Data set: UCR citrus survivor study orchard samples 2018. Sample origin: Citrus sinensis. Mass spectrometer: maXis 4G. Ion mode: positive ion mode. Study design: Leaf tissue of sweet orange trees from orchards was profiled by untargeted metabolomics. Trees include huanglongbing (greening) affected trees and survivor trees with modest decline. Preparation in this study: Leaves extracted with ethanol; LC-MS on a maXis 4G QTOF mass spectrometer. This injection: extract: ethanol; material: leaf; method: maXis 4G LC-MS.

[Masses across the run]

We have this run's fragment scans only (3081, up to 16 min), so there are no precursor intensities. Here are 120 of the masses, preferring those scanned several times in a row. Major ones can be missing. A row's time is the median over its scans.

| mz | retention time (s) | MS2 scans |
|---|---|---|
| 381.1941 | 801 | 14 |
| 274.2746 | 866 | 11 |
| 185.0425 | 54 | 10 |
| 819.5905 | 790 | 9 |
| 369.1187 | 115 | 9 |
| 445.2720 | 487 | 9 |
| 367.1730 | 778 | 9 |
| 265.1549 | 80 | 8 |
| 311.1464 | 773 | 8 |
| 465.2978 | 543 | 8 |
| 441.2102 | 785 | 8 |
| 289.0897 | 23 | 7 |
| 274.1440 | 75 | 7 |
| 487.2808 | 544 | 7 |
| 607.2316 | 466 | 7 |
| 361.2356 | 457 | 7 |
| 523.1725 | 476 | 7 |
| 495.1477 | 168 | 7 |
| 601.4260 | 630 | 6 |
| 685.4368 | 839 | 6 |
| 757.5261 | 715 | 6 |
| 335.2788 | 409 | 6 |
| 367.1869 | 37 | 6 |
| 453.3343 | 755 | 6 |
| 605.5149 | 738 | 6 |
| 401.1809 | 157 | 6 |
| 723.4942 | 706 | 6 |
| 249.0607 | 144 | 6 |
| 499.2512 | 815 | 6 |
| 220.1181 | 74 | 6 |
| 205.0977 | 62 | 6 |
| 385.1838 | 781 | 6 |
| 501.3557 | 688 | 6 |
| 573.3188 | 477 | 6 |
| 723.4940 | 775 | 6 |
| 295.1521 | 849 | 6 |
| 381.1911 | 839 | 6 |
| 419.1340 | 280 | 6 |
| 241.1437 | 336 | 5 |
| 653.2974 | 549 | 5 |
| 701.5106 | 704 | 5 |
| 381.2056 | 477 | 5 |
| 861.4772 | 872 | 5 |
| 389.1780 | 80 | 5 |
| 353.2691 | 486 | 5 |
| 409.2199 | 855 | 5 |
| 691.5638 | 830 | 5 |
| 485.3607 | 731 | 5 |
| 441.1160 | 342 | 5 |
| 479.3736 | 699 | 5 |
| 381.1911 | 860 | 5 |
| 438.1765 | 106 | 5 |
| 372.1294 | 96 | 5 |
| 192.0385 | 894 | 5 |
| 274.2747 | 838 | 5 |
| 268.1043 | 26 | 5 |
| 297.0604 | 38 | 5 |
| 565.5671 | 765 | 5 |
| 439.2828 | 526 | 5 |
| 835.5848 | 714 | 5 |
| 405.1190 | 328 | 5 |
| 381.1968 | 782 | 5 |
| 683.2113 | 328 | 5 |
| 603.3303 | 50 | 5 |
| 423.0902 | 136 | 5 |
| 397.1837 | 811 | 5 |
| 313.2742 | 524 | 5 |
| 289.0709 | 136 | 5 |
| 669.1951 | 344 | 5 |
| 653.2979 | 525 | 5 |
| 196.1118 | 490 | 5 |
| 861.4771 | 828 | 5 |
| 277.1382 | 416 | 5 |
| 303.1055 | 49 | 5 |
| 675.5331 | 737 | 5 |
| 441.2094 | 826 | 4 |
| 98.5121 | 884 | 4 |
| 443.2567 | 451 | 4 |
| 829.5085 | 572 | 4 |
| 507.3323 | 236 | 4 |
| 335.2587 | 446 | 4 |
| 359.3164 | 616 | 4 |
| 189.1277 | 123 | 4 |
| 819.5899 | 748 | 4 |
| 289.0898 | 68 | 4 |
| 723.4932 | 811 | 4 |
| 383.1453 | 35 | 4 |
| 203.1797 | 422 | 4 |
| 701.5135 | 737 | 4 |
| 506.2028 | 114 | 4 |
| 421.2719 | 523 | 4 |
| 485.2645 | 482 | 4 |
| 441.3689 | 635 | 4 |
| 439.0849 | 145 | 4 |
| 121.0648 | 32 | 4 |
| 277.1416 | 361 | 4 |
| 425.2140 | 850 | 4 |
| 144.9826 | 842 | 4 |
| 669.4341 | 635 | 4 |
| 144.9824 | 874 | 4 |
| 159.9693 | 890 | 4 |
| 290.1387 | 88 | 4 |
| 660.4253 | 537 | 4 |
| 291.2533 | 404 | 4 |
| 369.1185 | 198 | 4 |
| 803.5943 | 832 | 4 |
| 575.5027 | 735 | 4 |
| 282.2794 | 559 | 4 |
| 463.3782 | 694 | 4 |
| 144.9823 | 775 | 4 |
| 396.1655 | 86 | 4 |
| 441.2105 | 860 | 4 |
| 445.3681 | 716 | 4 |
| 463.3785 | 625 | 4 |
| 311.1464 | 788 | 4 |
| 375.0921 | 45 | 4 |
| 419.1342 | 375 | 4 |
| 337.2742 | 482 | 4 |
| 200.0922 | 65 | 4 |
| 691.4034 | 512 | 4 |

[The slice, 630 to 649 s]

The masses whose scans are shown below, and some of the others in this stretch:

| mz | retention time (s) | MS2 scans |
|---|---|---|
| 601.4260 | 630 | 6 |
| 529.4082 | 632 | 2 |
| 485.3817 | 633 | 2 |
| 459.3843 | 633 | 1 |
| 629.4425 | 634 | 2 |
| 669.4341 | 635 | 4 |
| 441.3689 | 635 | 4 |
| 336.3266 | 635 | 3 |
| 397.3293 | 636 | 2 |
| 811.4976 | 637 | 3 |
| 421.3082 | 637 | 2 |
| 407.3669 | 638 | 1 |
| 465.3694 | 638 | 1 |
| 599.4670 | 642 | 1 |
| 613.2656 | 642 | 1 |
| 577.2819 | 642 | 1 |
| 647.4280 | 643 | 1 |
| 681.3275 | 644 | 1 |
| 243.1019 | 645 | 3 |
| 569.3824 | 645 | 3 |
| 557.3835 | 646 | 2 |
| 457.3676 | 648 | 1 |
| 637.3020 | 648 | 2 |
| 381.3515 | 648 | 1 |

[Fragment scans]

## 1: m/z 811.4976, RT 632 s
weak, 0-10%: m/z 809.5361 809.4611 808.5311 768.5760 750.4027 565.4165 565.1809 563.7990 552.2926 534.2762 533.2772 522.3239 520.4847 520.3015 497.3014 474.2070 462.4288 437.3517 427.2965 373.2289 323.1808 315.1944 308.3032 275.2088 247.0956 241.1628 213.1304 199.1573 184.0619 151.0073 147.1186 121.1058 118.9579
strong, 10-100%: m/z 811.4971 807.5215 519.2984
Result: Best ion formula, uncertain: C45H72NaO11+. A better scan would help confirm this.

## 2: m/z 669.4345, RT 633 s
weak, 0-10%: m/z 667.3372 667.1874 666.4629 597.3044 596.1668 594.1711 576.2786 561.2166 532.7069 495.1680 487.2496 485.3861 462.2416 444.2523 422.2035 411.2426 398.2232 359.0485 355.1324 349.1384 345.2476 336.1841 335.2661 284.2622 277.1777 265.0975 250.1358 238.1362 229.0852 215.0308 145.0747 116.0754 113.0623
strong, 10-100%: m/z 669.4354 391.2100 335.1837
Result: Best ion formula, uncertain: C40H61O8+. A better scan would help confirm this.

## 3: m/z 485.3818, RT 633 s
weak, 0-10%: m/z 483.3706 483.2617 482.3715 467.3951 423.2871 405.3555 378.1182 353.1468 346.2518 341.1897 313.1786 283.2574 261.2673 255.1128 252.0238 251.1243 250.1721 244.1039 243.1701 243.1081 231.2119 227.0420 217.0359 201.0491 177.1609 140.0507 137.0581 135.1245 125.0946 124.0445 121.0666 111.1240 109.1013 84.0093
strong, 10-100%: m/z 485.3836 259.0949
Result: Best ion formula, uncertain: C26H54NaO6+. Another ion of the same compound would help confirm this.

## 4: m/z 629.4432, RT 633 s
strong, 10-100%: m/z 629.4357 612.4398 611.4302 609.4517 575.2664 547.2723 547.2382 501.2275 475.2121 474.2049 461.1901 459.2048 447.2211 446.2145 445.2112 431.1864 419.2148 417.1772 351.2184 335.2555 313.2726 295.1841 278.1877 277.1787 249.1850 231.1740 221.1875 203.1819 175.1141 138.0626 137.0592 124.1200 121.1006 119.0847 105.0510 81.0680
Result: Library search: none. No confident formula. Low-mass fragments fit 121.1006 C9H13+.

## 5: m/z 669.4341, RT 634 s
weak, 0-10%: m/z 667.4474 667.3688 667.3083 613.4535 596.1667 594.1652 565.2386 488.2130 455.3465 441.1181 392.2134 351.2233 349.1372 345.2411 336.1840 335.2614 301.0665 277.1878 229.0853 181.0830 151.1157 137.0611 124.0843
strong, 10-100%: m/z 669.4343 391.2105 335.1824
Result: Best ion formula, uncertain: C40H61O8+. A better scan would help confirm this.

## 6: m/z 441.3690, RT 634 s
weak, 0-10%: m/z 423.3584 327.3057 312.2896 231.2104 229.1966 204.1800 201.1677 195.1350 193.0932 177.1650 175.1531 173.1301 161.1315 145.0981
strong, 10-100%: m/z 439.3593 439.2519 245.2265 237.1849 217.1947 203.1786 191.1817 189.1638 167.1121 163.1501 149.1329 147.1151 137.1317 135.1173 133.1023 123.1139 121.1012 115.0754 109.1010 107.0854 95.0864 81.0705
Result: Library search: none. No confident formula. Low-mass fragments fit 149.1329 C11H17+, 135.1173 C10H15+, 121.1012 C9H13+, 115.0754 C6H11O2+, 109.1010 C8H13+, 107.0854 C8H11+.

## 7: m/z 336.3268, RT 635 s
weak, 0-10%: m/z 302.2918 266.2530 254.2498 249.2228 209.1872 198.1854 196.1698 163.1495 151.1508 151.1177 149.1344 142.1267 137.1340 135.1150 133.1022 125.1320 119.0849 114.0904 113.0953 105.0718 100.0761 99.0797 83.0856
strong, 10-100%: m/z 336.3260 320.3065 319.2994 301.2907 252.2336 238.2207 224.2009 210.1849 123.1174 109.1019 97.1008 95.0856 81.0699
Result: Likely the lipid FA 22:2 amide (C22H41NO, [M+H]+).
Peak assignments: m/z 336.3260 C22H42NO+ precursor; m/z 319.2994 C22H39O+ loss of NH3; m/z 224.2009 C14H26NO+ loss of C8H16; m/z 210.1849 C13H24NO+ loss of C9H18; m/z 198.1854 C12H24NO+ loss of C10H18; m/z 196.1698 C12H22NO+ loss of C10H20; m/z 125.1320 C9H17+; m/z 123.1174 C9H15+; m/z 119.0849 C9H11+; m/z 114.0904 C6H12NO+; m/z 113.0953 C7H13O+; m/z 109.1019 C8H13+; m/z 100.0761 C5H10NO+; m/z 99.0797 C6H11O+; m/z 97.1008 C7H13+; m/z 95.0856 C7H11+; m/z 83.0856 C6H11+; m/z 81.0699 C6H9+

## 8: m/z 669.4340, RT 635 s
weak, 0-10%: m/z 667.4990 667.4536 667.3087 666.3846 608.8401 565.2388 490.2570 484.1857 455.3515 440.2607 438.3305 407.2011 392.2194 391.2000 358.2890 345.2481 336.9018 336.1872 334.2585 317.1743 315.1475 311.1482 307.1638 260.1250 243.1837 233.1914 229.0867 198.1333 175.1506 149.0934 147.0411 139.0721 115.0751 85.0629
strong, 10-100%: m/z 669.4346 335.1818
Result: Best ion formula, uncertain: C40H61O8+. A better scan would help confirm this.

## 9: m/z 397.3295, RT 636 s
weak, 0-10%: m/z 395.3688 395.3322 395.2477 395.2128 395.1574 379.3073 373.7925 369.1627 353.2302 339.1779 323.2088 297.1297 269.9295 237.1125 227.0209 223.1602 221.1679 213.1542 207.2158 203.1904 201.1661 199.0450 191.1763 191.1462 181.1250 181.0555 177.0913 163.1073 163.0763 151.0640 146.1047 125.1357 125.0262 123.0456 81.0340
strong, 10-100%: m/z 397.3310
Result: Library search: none. No confident formula. Low-mass fragments fit 163.1073 C6H15N2O3+, 81.0340 C5H5O+.

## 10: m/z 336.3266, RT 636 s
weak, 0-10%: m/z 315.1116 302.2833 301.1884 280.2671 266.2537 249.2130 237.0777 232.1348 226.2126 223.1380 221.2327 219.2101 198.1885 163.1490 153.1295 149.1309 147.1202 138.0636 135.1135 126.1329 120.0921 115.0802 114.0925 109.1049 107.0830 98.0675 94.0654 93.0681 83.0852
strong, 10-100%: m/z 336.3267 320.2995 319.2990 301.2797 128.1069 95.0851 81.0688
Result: C22H42NO+; most likely C22H41NO as [M+H]+. No structure assigned.
Peak assignments: m/z 336.3267 C22H42NO+ precursor; m/z 319.2990 C22H39O+ loss of NH3; m/z 219.2101 C16H27+ loss of C6H15NO; m/z 163.1490 C12H19+ loss of C10H23NO; m/z 128.1069 C7H14NO+; m/z 95.0851 C7H11+; m/z 94.0654 C6H8N+; m/z 83.0852 C6H11+

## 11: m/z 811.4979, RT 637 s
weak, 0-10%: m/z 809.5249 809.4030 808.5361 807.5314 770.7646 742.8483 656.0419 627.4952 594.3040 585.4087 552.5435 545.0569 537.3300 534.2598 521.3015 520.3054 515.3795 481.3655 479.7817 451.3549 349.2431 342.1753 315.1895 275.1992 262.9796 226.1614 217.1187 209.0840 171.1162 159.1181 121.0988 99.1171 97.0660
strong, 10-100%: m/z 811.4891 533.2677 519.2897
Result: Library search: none. No confident formula. Low-mass fragments fit 171.1162 C13H15+, 99.1171 C7H15+.

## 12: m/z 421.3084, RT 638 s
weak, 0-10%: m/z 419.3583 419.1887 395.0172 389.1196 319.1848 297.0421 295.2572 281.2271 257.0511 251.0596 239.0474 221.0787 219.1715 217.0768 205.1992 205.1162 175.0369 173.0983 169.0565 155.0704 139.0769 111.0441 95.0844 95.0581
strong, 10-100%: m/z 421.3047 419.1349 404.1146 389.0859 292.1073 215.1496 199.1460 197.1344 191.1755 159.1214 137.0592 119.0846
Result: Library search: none. No confident formula. Low-mass fragments fit 155.0704 C8H11O3+, 111.0441 C6H7O2+.

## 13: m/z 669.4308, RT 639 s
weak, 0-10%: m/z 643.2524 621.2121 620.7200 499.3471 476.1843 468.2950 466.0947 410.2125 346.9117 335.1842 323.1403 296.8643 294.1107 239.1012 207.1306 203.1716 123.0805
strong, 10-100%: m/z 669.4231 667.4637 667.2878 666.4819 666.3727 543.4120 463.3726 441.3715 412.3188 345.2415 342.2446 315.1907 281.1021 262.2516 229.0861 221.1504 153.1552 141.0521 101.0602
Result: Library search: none. No confident formula. Low-mass fragments fit 123.0805 C8H11O+, 101.0602 C5H9O2+.

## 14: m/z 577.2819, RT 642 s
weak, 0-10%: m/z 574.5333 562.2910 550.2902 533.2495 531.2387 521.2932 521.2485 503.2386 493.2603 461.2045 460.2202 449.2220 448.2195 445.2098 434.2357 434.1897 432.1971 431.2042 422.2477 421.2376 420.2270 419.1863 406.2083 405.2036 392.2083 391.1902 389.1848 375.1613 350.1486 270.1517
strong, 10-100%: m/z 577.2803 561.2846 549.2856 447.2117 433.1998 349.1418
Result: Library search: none. No confident formula. Precursor loses CO to 549.2856, C2H6O to 531.2387.

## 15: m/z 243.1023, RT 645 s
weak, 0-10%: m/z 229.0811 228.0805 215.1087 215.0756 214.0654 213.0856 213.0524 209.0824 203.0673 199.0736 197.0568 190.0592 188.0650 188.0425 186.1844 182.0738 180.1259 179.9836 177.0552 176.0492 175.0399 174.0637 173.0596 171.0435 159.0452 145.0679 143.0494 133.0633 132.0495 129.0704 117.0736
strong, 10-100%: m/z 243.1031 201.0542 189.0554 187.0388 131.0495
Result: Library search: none. No confident formula. Precursor loses C3H6 to 201.0542, C4H8 to 187.0388, C5H8 to 175.0399. Low-mass fragments fit 129.0704 C10H9+.

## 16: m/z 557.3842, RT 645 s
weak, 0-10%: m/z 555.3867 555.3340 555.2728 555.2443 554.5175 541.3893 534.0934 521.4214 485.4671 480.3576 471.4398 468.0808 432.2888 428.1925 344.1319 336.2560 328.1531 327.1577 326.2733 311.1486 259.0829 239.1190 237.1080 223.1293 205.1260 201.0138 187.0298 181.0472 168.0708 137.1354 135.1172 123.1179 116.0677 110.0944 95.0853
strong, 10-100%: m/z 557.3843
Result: Best ion formula, uncertain: C34H53O6+.

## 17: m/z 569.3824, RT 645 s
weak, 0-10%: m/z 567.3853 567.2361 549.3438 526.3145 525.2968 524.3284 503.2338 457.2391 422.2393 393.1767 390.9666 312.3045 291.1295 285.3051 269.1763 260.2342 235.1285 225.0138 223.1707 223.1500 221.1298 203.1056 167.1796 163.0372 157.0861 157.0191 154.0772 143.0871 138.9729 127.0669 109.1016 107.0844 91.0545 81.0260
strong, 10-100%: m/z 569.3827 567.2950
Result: Ion formula C33H54NaO6+; adduct and structure open. Another ion of the same compound would help confirm this.

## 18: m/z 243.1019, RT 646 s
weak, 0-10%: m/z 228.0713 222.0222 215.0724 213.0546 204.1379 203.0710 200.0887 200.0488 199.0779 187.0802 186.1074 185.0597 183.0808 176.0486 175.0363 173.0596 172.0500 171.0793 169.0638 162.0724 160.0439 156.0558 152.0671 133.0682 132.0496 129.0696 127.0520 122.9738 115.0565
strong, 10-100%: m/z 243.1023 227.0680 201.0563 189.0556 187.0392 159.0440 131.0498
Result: Ion formula C15H15O3+; adduct and structure open. A better scan would help confirm this.

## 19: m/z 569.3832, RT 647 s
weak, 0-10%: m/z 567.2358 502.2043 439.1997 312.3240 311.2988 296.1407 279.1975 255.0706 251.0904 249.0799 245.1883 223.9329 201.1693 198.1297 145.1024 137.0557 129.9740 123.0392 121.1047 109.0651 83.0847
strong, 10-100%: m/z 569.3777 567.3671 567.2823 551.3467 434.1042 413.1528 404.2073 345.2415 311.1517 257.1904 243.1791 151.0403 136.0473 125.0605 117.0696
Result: Best ion formula, uncertain: C33H54NaO6+. Another ion of the same compound would help confirm this.

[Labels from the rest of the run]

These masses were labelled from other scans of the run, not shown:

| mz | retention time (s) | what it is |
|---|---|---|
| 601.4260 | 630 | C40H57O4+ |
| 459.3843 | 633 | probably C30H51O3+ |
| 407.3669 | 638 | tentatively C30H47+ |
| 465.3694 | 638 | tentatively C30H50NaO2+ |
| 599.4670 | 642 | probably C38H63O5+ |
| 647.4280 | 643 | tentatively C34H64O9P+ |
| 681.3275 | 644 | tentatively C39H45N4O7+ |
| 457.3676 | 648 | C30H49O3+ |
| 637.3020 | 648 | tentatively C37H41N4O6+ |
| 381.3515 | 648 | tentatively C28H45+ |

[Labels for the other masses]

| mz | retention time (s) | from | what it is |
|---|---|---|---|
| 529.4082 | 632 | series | likely an ethoxylated polymer, one of a series 44.026 Da apart in neutral mass |
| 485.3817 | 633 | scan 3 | tentatively C26H54NaO6+, in a PEG-type series, so probably a contaminant |
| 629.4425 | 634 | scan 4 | unknown |
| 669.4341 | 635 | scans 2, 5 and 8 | tentatively C40H61O8+ |
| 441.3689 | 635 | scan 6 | unknown |
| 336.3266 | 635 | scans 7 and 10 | likely FA 22:2 amide, C22H41NO [M+H]+, usually a lab contaminant |
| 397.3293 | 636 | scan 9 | unknown |
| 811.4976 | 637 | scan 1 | tentatively C45H72NaO11+ |
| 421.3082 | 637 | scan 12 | unknown |
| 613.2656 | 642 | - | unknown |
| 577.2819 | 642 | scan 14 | unknown |
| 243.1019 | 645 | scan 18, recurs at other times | probably C15H15O3+ (perhaps background, or a peak's tail) |
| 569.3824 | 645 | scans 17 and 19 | probably C33H54NaO6+ |
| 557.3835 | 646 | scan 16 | tentatively C34H53O6+ |